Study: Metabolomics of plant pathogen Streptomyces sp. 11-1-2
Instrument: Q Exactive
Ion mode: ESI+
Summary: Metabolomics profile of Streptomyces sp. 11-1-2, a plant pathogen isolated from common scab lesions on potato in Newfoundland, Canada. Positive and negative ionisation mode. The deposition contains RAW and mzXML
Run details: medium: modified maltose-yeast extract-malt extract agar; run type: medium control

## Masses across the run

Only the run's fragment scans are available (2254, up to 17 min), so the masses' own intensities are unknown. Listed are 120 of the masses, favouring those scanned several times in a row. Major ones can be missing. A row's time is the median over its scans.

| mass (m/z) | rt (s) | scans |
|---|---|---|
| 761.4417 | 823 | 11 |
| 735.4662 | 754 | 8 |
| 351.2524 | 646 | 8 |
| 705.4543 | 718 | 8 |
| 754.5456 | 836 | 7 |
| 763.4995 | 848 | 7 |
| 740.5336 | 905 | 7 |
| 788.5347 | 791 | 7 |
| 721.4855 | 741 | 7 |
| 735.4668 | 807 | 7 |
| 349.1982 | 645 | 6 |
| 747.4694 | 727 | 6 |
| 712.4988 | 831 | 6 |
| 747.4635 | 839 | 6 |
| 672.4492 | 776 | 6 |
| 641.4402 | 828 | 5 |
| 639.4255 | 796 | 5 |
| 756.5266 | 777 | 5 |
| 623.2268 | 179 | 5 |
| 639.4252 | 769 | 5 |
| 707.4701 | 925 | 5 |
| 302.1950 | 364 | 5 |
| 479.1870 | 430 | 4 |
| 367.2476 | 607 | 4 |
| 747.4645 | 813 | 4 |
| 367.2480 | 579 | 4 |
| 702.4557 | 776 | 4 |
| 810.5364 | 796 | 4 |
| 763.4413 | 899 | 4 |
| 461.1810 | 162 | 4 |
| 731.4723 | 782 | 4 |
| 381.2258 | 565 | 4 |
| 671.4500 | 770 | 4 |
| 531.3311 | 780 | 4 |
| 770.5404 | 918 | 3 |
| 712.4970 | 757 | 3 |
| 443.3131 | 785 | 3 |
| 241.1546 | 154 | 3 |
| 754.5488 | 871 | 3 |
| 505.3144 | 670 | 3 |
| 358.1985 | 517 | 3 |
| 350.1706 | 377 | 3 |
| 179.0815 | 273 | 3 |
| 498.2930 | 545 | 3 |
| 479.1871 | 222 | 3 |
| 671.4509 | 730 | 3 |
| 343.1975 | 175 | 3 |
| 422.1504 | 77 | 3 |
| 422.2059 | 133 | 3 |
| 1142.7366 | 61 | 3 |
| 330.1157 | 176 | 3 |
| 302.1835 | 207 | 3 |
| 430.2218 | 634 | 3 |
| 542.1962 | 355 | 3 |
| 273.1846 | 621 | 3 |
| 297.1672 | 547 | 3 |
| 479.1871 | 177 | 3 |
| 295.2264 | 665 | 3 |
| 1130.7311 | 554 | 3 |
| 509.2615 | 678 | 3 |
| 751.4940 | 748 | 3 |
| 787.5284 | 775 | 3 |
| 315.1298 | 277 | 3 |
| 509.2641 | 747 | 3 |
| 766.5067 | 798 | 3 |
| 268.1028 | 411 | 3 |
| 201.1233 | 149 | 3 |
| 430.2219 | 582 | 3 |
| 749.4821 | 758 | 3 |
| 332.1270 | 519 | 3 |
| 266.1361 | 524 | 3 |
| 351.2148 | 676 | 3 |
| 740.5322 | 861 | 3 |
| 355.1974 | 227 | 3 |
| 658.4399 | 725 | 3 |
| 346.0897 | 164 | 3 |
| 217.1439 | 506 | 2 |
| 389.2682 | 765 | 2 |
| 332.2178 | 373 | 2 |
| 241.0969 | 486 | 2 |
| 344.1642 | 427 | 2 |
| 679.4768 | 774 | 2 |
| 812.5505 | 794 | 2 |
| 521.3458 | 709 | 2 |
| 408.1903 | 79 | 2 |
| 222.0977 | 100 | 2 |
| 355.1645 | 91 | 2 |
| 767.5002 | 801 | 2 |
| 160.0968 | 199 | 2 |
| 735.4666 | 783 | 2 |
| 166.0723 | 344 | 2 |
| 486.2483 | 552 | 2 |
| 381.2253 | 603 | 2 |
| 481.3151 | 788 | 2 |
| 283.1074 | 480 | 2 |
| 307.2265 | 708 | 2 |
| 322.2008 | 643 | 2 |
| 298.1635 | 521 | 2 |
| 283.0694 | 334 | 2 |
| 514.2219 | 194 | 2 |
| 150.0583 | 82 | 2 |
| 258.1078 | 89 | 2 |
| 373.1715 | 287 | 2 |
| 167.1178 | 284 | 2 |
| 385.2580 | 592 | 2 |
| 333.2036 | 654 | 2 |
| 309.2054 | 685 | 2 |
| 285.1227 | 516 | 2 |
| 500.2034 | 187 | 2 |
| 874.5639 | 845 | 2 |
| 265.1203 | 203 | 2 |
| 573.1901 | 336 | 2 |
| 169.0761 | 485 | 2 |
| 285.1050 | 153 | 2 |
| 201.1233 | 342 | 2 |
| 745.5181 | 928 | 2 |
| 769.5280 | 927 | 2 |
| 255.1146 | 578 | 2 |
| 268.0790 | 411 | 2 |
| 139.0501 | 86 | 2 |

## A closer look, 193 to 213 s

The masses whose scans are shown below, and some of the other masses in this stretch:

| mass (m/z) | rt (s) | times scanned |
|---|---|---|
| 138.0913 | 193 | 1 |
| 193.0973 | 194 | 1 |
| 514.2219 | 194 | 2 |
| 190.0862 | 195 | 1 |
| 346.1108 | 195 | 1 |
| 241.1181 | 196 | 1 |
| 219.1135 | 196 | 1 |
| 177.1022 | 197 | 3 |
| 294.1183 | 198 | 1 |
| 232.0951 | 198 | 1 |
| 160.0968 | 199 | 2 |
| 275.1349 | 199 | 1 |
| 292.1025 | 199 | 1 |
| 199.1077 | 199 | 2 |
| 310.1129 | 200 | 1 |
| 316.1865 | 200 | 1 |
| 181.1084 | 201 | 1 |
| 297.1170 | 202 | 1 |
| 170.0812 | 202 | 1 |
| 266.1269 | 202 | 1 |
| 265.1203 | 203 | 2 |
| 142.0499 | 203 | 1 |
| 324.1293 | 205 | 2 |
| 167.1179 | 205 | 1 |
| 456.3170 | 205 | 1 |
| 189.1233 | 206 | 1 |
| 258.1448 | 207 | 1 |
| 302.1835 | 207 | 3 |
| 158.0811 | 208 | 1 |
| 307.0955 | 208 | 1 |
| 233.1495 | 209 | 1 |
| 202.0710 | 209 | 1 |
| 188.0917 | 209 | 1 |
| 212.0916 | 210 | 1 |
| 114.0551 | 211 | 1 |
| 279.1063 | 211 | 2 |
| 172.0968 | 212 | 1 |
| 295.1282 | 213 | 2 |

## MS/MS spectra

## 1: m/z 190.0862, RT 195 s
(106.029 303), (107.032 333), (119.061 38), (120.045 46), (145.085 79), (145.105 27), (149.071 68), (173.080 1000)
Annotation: The ion is C11H12NO2+. This scan alone may not settle the call. Some main peaks are unassigned, so the spectrum may be mixed.

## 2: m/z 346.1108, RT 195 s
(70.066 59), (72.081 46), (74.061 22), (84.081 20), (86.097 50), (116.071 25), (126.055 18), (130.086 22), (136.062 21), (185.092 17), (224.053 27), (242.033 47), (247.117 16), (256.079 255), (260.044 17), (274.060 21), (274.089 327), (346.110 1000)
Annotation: C12H21NNaO9+; most likely C12H21NO9 as [M+Na]+. No structure assigned. Confidence 0.95.
Annotated peaks: 70.066 C4H8N+; 72.081 C4H10N+; 74.061 C3H8NO+; 84.081 C5H10N+; 86.097 C5H12N+; 116.071 C5H10NO2+; 126.055 C6H8NO2+; 130.086 C6H12NO2+; 224.053 C8H11NNaO5+; 247.117 C11H19O6+; 256.079 C9H15NNaO6+; 274.089 C9H17NNaO7+; 346.110 C12H21NNaO9+ (precursor)

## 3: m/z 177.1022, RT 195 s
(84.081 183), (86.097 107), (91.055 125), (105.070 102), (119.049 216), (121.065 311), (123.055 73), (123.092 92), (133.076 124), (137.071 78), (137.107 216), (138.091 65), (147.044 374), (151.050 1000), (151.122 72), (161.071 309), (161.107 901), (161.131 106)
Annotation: Best ion formula, uncertain: C10H13N2O+.

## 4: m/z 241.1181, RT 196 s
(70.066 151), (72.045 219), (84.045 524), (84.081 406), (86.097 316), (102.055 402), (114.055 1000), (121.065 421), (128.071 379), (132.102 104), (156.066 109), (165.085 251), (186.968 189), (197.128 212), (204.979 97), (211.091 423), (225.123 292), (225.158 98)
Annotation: The ion is C11H17N2O4+. Confidence 0.97.
Annotated peaks: 70.066 C4H8N+; 72.045 C3H6NO+; 84.045 C4H6NO+; 84.081 C5H10N+; 86.097 C5H12N+; 102.055 C4H8NO2+; 114.055 C5H8NO2+; 121.065 C8H9O+; 128.071 C6H10NO2+; 132.102 C6H14NO2+; 156.066 C7H10NO3+; 197.128 C10H17N2O2+

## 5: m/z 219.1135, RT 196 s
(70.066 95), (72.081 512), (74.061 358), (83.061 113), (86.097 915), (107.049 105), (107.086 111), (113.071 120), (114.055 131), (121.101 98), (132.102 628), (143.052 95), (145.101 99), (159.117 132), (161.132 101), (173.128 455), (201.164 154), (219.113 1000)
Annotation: C12H15N2O2+; most likely C12H14N2O2 as [M+H]+. No structure assigned.

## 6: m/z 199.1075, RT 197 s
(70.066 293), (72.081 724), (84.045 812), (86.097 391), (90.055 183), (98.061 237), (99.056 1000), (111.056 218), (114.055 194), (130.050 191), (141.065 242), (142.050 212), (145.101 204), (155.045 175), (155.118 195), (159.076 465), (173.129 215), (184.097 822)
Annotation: The ion is C9H15N2O3+. Confidence 0.99.
Annotated peaks: 70.066 C4H8N+; 72.081 C4H10N+; 84.045 C4H6NO+; 86.097 C5H12N+; 90.055 C3H8NO2+; 98.061 C5H8NO+; 99.056 C4H7N2O+; 111.056 C5H7N2O+; 114.055 C5H8NO2+; 130.050 C5H8NO3+; 141.065 C6H9N2O2+; 142.050 C6H8NO3+; 155.045 C6H7N2O3+; 155.118 C8H15N2O+; 159.076 C6H11N2O3+

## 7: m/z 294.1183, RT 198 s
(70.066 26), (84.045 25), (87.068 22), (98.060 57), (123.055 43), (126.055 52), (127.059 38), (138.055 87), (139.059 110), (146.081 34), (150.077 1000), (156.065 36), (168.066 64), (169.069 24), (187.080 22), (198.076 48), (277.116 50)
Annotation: The ion is C11H20NO8+. This scan alone may not settle the call.

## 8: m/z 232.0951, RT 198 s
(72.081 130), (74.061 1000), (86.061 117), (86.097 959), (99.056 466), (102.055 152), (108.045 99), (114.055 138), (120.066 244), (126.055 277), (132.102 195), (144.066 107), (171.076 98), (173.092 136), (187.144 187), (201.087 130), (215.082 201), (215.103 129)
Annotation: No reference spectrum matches. No confident formula. Low-mass fragments fit 144.066 C6H10NO3+, 126.055 C6H8NO2+, 114.055 C5H8NO2+, 108.045 C6H6NO+, 102.055 C4H8NO2+, 99.056 C4H7N2O+, 86.097 C5H12N+, 86.061 C4H8NO+. Possible markers: 86.097 (leucine or isoleucine immonium).

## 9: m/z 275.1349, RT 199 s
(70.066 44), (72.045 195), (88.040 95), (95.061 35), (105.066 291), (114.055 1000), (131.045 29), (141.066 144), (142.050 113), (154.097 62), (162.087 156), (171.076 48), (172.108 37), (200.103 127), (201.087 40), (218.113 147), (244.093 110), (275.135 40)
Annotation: C10H19N4O5+; most likely C10H18N4O5 as [M+H]+. No structure assigned. Confidence 0.99.
Annotated peaks: 70.066 C4H8N+; 72.045 C3H6NO+; 88.040 C3H6NO2+; 105.066 C3H9N2O2+; 114.055 C5H8NO2+; 141.066 C6H9N2O2+; 142.050 C6H8NO3+; 154.097 C7H12N3O+; 162.087 C5H12N3O3+; 171.076 C7H11N2O3+; 200.103 C8H14N3O3+; 218.113 C8H16N3O4+; 244.093 C9H14N3O5+; 275.135 C10H19N4O5+ (precursor)

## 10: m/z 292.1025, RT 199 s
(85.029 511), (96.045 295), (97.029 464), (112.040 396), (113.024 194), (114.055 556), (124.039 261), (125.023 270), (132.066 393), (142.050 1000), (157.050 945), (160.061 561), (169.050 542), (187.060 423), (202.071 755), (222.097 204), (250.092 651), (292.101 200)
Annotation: The ion is C11H18NO8+. Confidence 1.00.
Annotated peaks: 85.029 C4H5O2+; 96.045 C5H6NO+; 97.029 C5H5O2+; 112.040 C5H6NO2+; 113.024 C5H5O3+; 114.055 C5H8NO2+; 124.039 C6H6NO2+; 125.023 C6H5O3+; 132.066 C5H10NO3+; 142.050 C6H8NO3+; 157.050 C7H9O4+; 160.061 C6H10NO4+; 169.050 C8H9O4+; 187.060 C8H11O5+; 202.071 C8H12NO5+; 222.097 C8H16NO6+; 250.092 C9H16NO7+; 292.101 C11H18NO8+ (precursor)

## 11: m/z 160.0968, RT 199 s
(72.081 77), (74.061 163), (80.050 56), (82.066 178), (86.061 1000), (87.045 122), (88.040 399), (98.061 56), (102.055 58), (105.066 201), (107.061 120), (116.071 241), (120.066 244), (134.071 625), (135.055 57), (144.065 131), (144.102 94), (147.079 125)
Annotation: C7H14NO3+; most likely C7H13NO3 as [M+H]+. No structure assigned. Confidence 0.83.
Annotated peaks: 72.081 C4H10N+; 74.061 C3H8NO+; 80.050 C5H6N+; 82.066 C5H8N+; 86.061 C4H8NO+; 87.045 C4H7O2+; 88.040 C3H6NO2+; 98.061 C5H8NO+; 102.055 C4H8NO2+; 116.071 C5H10NO2+; 120.066 C4H10NO3+; 144.065 C6H10NO3+

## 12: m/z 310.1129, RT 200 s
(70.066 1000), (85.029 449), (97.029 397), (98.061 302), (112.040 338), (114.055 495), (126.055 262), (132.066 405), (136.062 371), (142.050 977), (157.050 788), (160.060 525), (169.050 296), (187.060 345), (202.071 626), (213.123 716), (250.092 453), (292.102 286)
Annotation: C11H20NO9+; most likely C11H19NO9 as [M+H]+. No structure assigned. Confidence 0.89.
Annotated peaks: 70.066 C4H8N+; 85.029 C4H5O2+; 97.029 C5H5O2+; 98.061 C5H8NO+; 112.040 C5H6NO2+; 114.055 C5H8NO2+; 126.055 C6H8NO2+; 132.066 C5H10NO3+; 142.050 C6H8NO3+; 157.050 C7H9O4+; 160.060 C6H10NO4+; 169.050 C8H9O4+; 187.060 C8H11O5+; 202.071 C8H12NO5+; 250.092 C9H16NO7+; 292.102 C11H18NO8+

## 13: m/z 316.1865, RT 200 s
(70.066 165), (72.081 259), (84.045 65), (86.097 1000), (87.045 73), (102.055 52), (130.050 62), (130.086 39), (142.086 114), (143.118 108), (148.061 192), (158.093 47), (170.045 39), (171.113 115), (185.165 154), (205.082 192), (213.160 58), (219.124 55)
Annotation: C14H26N3O5+; most likely C14H25N3O5 as [M+H]+. No structure assigned. Confidence 0.76.
Annotated peaks: 70.066 C4H8N+; 72.081 C4H10N+; 84.045 C4H6NO+; 86.097 C5H12N+; 87.045 C4H7O2+; 102.055 C4H8NO2+; 130.050 C5H8NO3+; 142.086 C7H12NO2+; 143.118 C7H15N2O+; 148.061 C5H10NO4+; 158.093 C6H12N3O2+; 171.113 C8H15N2O2+; 185.165 C10H21N2O+; 205.082 C7H13N2O5+; 213.160 C11H21N2O2+

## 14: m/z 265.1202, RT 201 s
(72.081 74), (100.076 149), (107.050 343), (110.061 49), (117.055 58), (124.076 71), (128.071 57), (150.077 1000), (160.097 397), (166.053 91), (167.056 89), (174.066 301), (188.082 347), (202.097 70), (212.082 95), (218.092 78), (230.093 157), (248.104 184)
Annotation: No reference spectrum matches. No confident formula. Low-mass fragments fit 160.097 C7H14NO3+, 128.071 C6H10NO2+, 124.076 C7H10NO+, 117.055 C5H9O3+, 107.050 C7H7O+, 100.076 C5H10NO+.

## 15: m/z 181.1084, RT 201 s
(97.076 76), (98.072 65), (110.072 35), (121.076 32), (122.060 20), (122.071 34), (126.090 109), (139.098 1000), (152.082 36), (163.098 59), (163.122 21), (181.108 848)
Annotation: The ion is C8H13N4O+. Confidence 1.00.
Annotated peaks: 97.076 C5H9N2+; 98.072 C4H8N3+; 139.098 C6H11N4+; 163.098 C8H11N4+; 181.108 C8H13N4O+ (precursor)

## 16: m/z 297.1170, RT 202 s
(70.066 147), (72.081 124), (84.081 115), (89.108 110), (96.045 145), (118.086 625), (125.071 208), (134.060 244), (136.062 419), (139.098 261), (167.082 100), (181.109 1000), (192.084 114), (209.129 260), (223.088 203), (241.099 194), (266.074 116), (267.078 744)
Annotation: C10H18N4NaO5+; most likely C10H18N4O5 as [M+Na]+. No structure assigned. Another ion of the same compound would help confirm this. Confidence 0.90.
Annotated peaks: 70.066 C4H8N+; 72.081 C4H10N+; 84.081 C5H10N+; 89.108 C4H13N2+; 96.045 C5H6NO+; 118.086 C5H12NO2+; 125.071 C6H9N2O+; 134.060 C8H8NO+; 139.098 C6H11N4+; 167.082 C8H11N2O2+; 181.109 C8H13N4O+; 266.074 C9H13N3NaO5+

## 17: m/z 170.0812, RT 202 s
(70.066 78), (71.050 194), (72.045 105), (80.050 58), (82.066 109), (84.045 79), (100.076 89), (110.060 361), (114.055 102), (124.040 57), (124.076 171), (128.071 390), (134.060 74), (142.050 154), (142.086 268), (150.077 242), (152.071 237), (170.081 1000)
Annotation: C8H12NO3+; most likely C8H11NO3 as [M+H]+. No structure assigned. Confidence 0.80.
Annotated peaks: 70.066 C4H8N+; 71.050 C4H7O+; 72.045 C3H6NO+; 80.050 C5H6N+; 82.066 C5H8N+; 84.045 C4H6NO+; 100.076 C5H10NO+; 110.060 C6H8NO+; 114.055 C5H8NO2+; 124.040 C6H6NO2+; 124.076 C7H10NO+; 128.071 C6H10NO2+; 134.060 C8H8NO+; 142.050 C6H8NO3+; 142.086 C7H12NO2+; 152.071 C8H10NO2+; 170.081 C8H12NO3+ (precursor)

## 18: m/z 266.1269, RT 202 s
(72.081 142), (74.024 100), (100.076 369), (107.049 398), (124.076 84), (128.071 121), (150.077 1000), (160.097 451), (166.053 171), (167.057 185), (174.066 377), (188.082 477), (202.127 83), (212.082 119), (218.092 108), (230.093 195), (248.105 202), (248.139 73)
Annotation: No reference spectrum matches. No confident formula. Low-mass fragments fit 167.057 C6H7N4O2+, 160.097 C7H14NO3+, 128.071 C6H10NO2+, 124.076 C7H10NO+, 107.049 C7H7O+, 100.076 C5H10NO+.

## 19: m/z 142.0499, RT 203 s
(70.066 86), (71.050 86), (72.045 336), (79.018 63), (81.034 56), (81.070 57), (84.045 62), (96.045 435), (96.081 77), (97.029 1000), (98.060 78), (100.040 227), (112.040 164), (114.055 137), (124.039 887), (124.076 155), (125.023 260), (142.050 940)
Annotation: The ion is C6H8NO3+. Confidence 0.98.
Annotated peaks: 70.066 C4H8N+; 71.050 C4H7O+; 72.045 C3H6NO+; 79.018 C5H3O+; 81.034 C5H5O+; 84.045 C4H6NO+; 96.045 C5H6NO+; 97.029 C5H5O2+; 98.060 C5H8NO+; 100.040 C4H6NO2+; 112.040 C5H6NO2+; 114.055 C5H8NO2+; 124.039 C6H6NO2+; 125.023 C6H5O3+; 142.050 C6H8NO3+ (precursor)

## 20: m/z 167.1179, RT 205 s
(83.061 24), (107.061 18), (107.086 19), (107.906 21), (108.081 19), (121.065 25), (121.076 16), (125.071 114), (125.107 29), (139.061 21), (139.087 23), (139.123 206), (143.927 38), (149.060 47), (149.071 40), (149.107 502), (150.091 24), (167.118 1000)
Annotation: C9H15N2O+; most likely C9H14N2O as [M+H]+. No structure assigned. Confidence 0.84.
Annotated peaks: 83.061 C4H7N2+; 121.065 C8H9O+; 125.071 C6H9N2O+; 125.107 C7H13N2+; 139.087 C7H11N2O+; 139.123 C8H15N2+; 149.107 C9H13N2+; 150.091 C9H12NO+; 167.118 C9H15N2O+ (precursor)

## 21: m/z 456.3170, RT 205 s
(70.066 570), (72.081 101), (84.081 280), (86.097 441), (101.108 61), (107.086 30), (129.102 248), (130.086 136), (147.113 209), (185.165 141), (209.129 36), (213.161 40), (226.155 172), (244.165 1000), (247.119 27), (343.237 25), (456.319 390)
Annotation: The ion is C22H42N5O5+. Confidence 1.00. Class: Polypeptides.
Annotated peaks: 70.066 C4H8N+; 72.081 C4H10N+; 84.081 C5H10N+; 86.097 C5H12N+; 101.108 C5H13N2+; 129.102 C6H13N2O+; 130.086 C6H12NO2+; 147.113 C6H15N2O2+; 185.165 C10H21N2O+; 213.161 C11H21N2O2+; 226.155 C11H20N3O2+; 244.165 C11H22N3O3+; 456.319 C22H42N5O5+ (precursor)

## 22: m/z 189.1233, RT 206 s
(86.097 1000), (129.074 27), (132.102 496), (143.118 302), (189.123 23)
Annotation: C8H17N2O3+; most likely C8H16N2O3 as [M+H]+. No structure assigned. Confidence 0.98. Class: Carboxylic acids and derivatives.
Annotated peaks: 86.097 C5H12N+; 132.102 C6H14NO2+; 143.118 C7H15N2O+; 189.123 C8H17N2O3+ (precursor)
Chance of each structure for C8H16N2O3 [M+H]+: 0.16 Gly-Ile, CCC(C)C(NC(=O)CN)C(=O)O; 0.12 Gly-Leu, CC(C)CC(NC(=O)CN)C(=O)O; 0.72 none of these

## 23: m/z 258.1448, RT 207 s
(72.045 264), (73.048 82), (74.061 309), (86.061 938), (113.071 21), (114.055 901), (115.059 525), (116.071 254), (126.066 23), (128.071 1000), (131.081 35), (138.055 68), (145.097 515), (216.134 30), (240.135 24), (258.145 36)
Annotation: C11H20N3O4+; most likely C11H19N3O4 as [M+H]+. No structure assigned. Confidence 0.84. Class: Carboxylic acids and derivatives.
Annotated peaks: 72.045 C3H6NO+; 74.061 C3H8NO+; 86.061 C4H8NO+; 114.055 C5H8NO2+; 116.071 C5H10NO2+; 128.071 C6H10NO2+; 138.055 C7H8NO2+; 145.097 C6H13N2O2+; 258.145 C11H20N3O4+ (precursor)

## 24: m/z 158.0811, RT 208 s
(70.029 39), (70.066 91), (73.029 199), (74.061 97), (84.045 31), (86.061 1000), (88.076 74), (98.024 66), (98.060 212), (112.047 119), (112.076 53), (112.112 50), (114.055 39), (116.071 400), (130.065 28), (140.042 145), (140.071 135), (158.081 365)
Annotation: The ion is C7H12NO3+. Confidence 0.99.
Annotated peaks: 70.066 C4H8N+; 73.029 C3H5O2+; 74.061 C3H8NO+; 86.061 C4H8NO+; 88.076 C4H10NO+; 98.024 C4H4NO2+; 98.060 C5H8NO+; 112.076 C6H10NO+; 116.071 C5H10NO2+; 140.071 C7H10NO2+; 158.081 C7H12NO3+ (precursor)

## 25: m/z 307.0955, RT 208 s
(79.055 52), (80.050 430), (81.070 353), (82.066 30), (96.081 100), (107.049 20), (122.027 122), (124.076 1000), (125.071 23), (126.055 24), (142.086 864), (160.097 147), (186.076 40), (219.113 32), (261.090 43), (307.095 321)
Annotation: C11H19N2O6S+; most likely C11H18N2O6S as [M+H]+. No structure assigned. Confidence 0.87. Class: Carboxylic acids and derivatives.
Annotated peaks: 79.055 C6H7+; 80.050 C5H6N+; 81.070 C6H9+; 96.081 C6H10N+; 122.027 C3H8NO2S+; 124.076 C7H10NO+; 142.086 C7H12NO2+; 160.097 C7H14NO3+; 186.076 C8H12NO4+; 261.090 C10H17N2O4S+; 307.095 C11H19N2O6S+ (precursor)

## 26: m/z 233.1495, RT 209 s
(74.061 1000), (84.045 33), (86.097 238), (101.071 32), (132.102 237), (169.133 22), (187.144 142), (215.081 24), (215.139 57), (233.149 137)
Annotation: C10H21N2O4+; most likely C10H20N2O4 as [M+H]+. No structure assigned. Confidence 0.99. Class: Carboxylic acids and derivatives.
Annotated peaks: 74.061 C3H8NO+; 86.097 C5H12N+; 132.102 C6H14NO2+; 187.144 C9H19N2O2+; 215.139 C10H19N2O3+; 233.149 C10H21N2O4+ (precursor)

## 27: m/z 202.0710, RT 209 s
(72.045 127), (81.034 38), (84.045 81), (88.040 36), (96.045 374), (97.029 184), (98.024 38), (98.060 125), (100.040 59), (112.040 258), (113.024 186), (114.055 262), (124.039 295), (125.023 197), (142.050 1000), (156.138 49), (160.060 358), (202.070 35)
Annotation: The ion is C8H12NO5+. Confidence 1.00.
Annotated peaks: 72.045 C3H6NO+; 84.045 C4H6NO+; 96.045 C5H6NO+; 97.029 C5H5O2+; 98.060 C5H8NO+; 100.040 C4H6NO2+; 112.040 C5H6NO2+; 113.024 C5H5O3+; 114.055 C5H8NO2+; 124.039 C6H6NO2+; 125.023 C6H5O3+; 142.050 C6H8NO3+; 160.060 C6H10NO4+; 202.070 C8H12NO5+ (precursor)

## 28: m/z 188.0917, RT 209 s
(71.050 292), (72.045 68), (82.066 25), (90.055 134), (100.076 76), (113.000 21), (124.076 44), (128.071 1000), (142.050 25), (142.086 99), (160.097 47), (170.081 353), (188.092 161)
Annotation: C8H14NO4+; most likely C8H13NO4 as [M+H]+. No structure assigned. Confidence 0.75.
Annotated peaks: 71.050 C4H7O+; 72.045 C3H6NO+; 90.055 C3H8NO2+; 100.076 C5H10NO+; 124.076 C7H10NO+; 128.071 C6H10NO2+; 142.086 C7H12NO2+; 160.097 C7H14NO3+; 170.081 C8H12NO3+; 188.092 C8H14NO4+ (precursor)

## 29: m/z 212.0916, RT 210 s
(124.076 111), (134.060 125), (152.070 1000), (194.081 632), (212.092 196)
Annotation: C10H14NO4+; most likely C10H13NO4 as [M+H]+. No structure assigned. Confidence 0.89.
Annotated peaks: 124.076 C7H10NO+; 134.060 C8H8NO+; 152.070 C8H10NO2+; 194.081 C10H12NO3+; 212.092 C10H14NO4+ (precursor)

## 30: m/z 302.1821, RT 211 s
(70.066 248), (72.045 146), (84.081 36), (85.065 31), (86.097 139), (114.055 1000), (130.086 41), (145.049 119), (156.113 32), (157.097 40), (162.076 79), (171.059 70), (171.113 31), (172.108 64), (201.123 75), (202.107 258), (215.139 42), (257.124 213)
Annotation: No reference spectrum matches. Tentative formulas, best first: C12H24N5O4+, score 0.41. Neutral losses: C2H7N to 257.124. Low-mass fragments fit 172.108 C7H14N3O2+, 86.097 C5H12N+.

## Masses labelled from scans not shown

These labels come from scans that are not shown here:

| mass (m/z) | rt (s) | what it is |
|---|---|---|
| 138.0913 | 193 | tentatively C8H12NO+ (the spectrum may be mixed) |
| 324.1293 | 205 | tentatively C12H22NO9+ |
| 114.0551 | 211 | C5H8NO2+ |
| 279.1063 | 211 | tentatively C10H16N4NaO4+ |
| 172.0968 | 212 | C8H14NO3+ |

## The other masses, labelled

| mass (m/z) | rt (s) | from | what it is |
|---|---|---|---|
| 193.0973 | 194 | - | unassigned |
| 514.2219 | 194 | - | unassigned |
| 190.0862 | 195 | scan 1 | probably C11H12NO2+ (the spectrum may be mixed) |
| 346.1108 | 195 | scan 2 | probably C12H21NO9 [M+Na]+ |
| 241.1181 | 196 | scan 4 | C11H17N2O4+ |
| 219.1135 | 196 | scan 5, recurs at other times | probably C12H14N2O2 [M+H]+ (perhaps background, or a peak's tail) |
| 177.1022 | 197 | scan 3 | tentatively C10H13N2O+ |
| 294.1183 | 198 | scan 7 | probably C11H20NO8+ |
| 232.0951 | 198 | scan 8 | unassigned |
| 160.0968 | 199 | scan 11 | probably C7H13NO3 [M+H]+ |
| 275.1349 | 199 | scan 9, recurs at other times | probably C10H18N4O5 [M+H]+ (perhaps background, or a peak's tail) |
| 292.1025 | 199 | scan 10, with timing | probably [M+H-H2O]+ of the molecule that gives 310.1129 (C11H19NO9) |
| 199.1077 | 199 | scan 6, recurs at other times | C9H15N2O3+ (perhaps background, or a peak's tail) |
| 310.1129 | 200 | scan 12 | probably C11H19NO9 [M+H]+ |
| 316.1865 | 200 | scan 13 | probably C14H25N3O5 [M+H]+ |
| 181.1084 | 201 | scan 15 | C8H13N4O+ |
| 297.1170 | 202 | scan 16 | probably C10H18N4O5 [M+Na]+ |
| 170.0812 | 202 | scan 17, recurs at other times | probably C8H11NO3 [M+H]+ (perhaps background, or a peak's tail) |
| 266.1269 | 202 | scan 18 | unassigned |
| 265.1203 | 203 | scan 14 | unassigned |
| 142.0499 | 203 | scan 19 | C6H8NO3+ |
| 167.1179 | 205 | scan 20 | probably C9H14N2O [M+H]+ |
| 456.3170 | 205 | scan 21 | C22H42N5O5+ |
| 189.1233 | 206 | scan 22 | probably C8H16N2O3 [M+H]+ |
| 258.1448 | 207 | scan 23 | probably C11H19N3O4 [M+H]+ |
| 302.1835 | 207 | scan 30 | unassigned |
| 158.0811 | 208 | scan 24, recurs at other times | C7H12NO3+ (perhaps background, or a peak's tail) |
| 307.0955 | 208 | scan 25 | probably C11H18N2O6S [M+H]+ |
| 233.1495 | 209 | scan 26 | probably C10H20N2O4 [M+H]+ |
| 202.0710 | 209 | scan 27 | C8H12NO5+ |
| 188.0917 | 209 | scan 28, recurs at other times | probably C8H13NO4 [M+H]+ (perhaps background, or a peak's tail) |
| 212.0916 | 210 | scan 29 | probably C10H13NO4 [M+H]+ |
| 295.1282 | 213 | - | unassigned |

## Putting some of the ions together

- At 200 s, 2 masses probably come from one molecule, C11H19NO9: 310.1129 [M+H]+ and 292.1025 [M+H-H2O]+.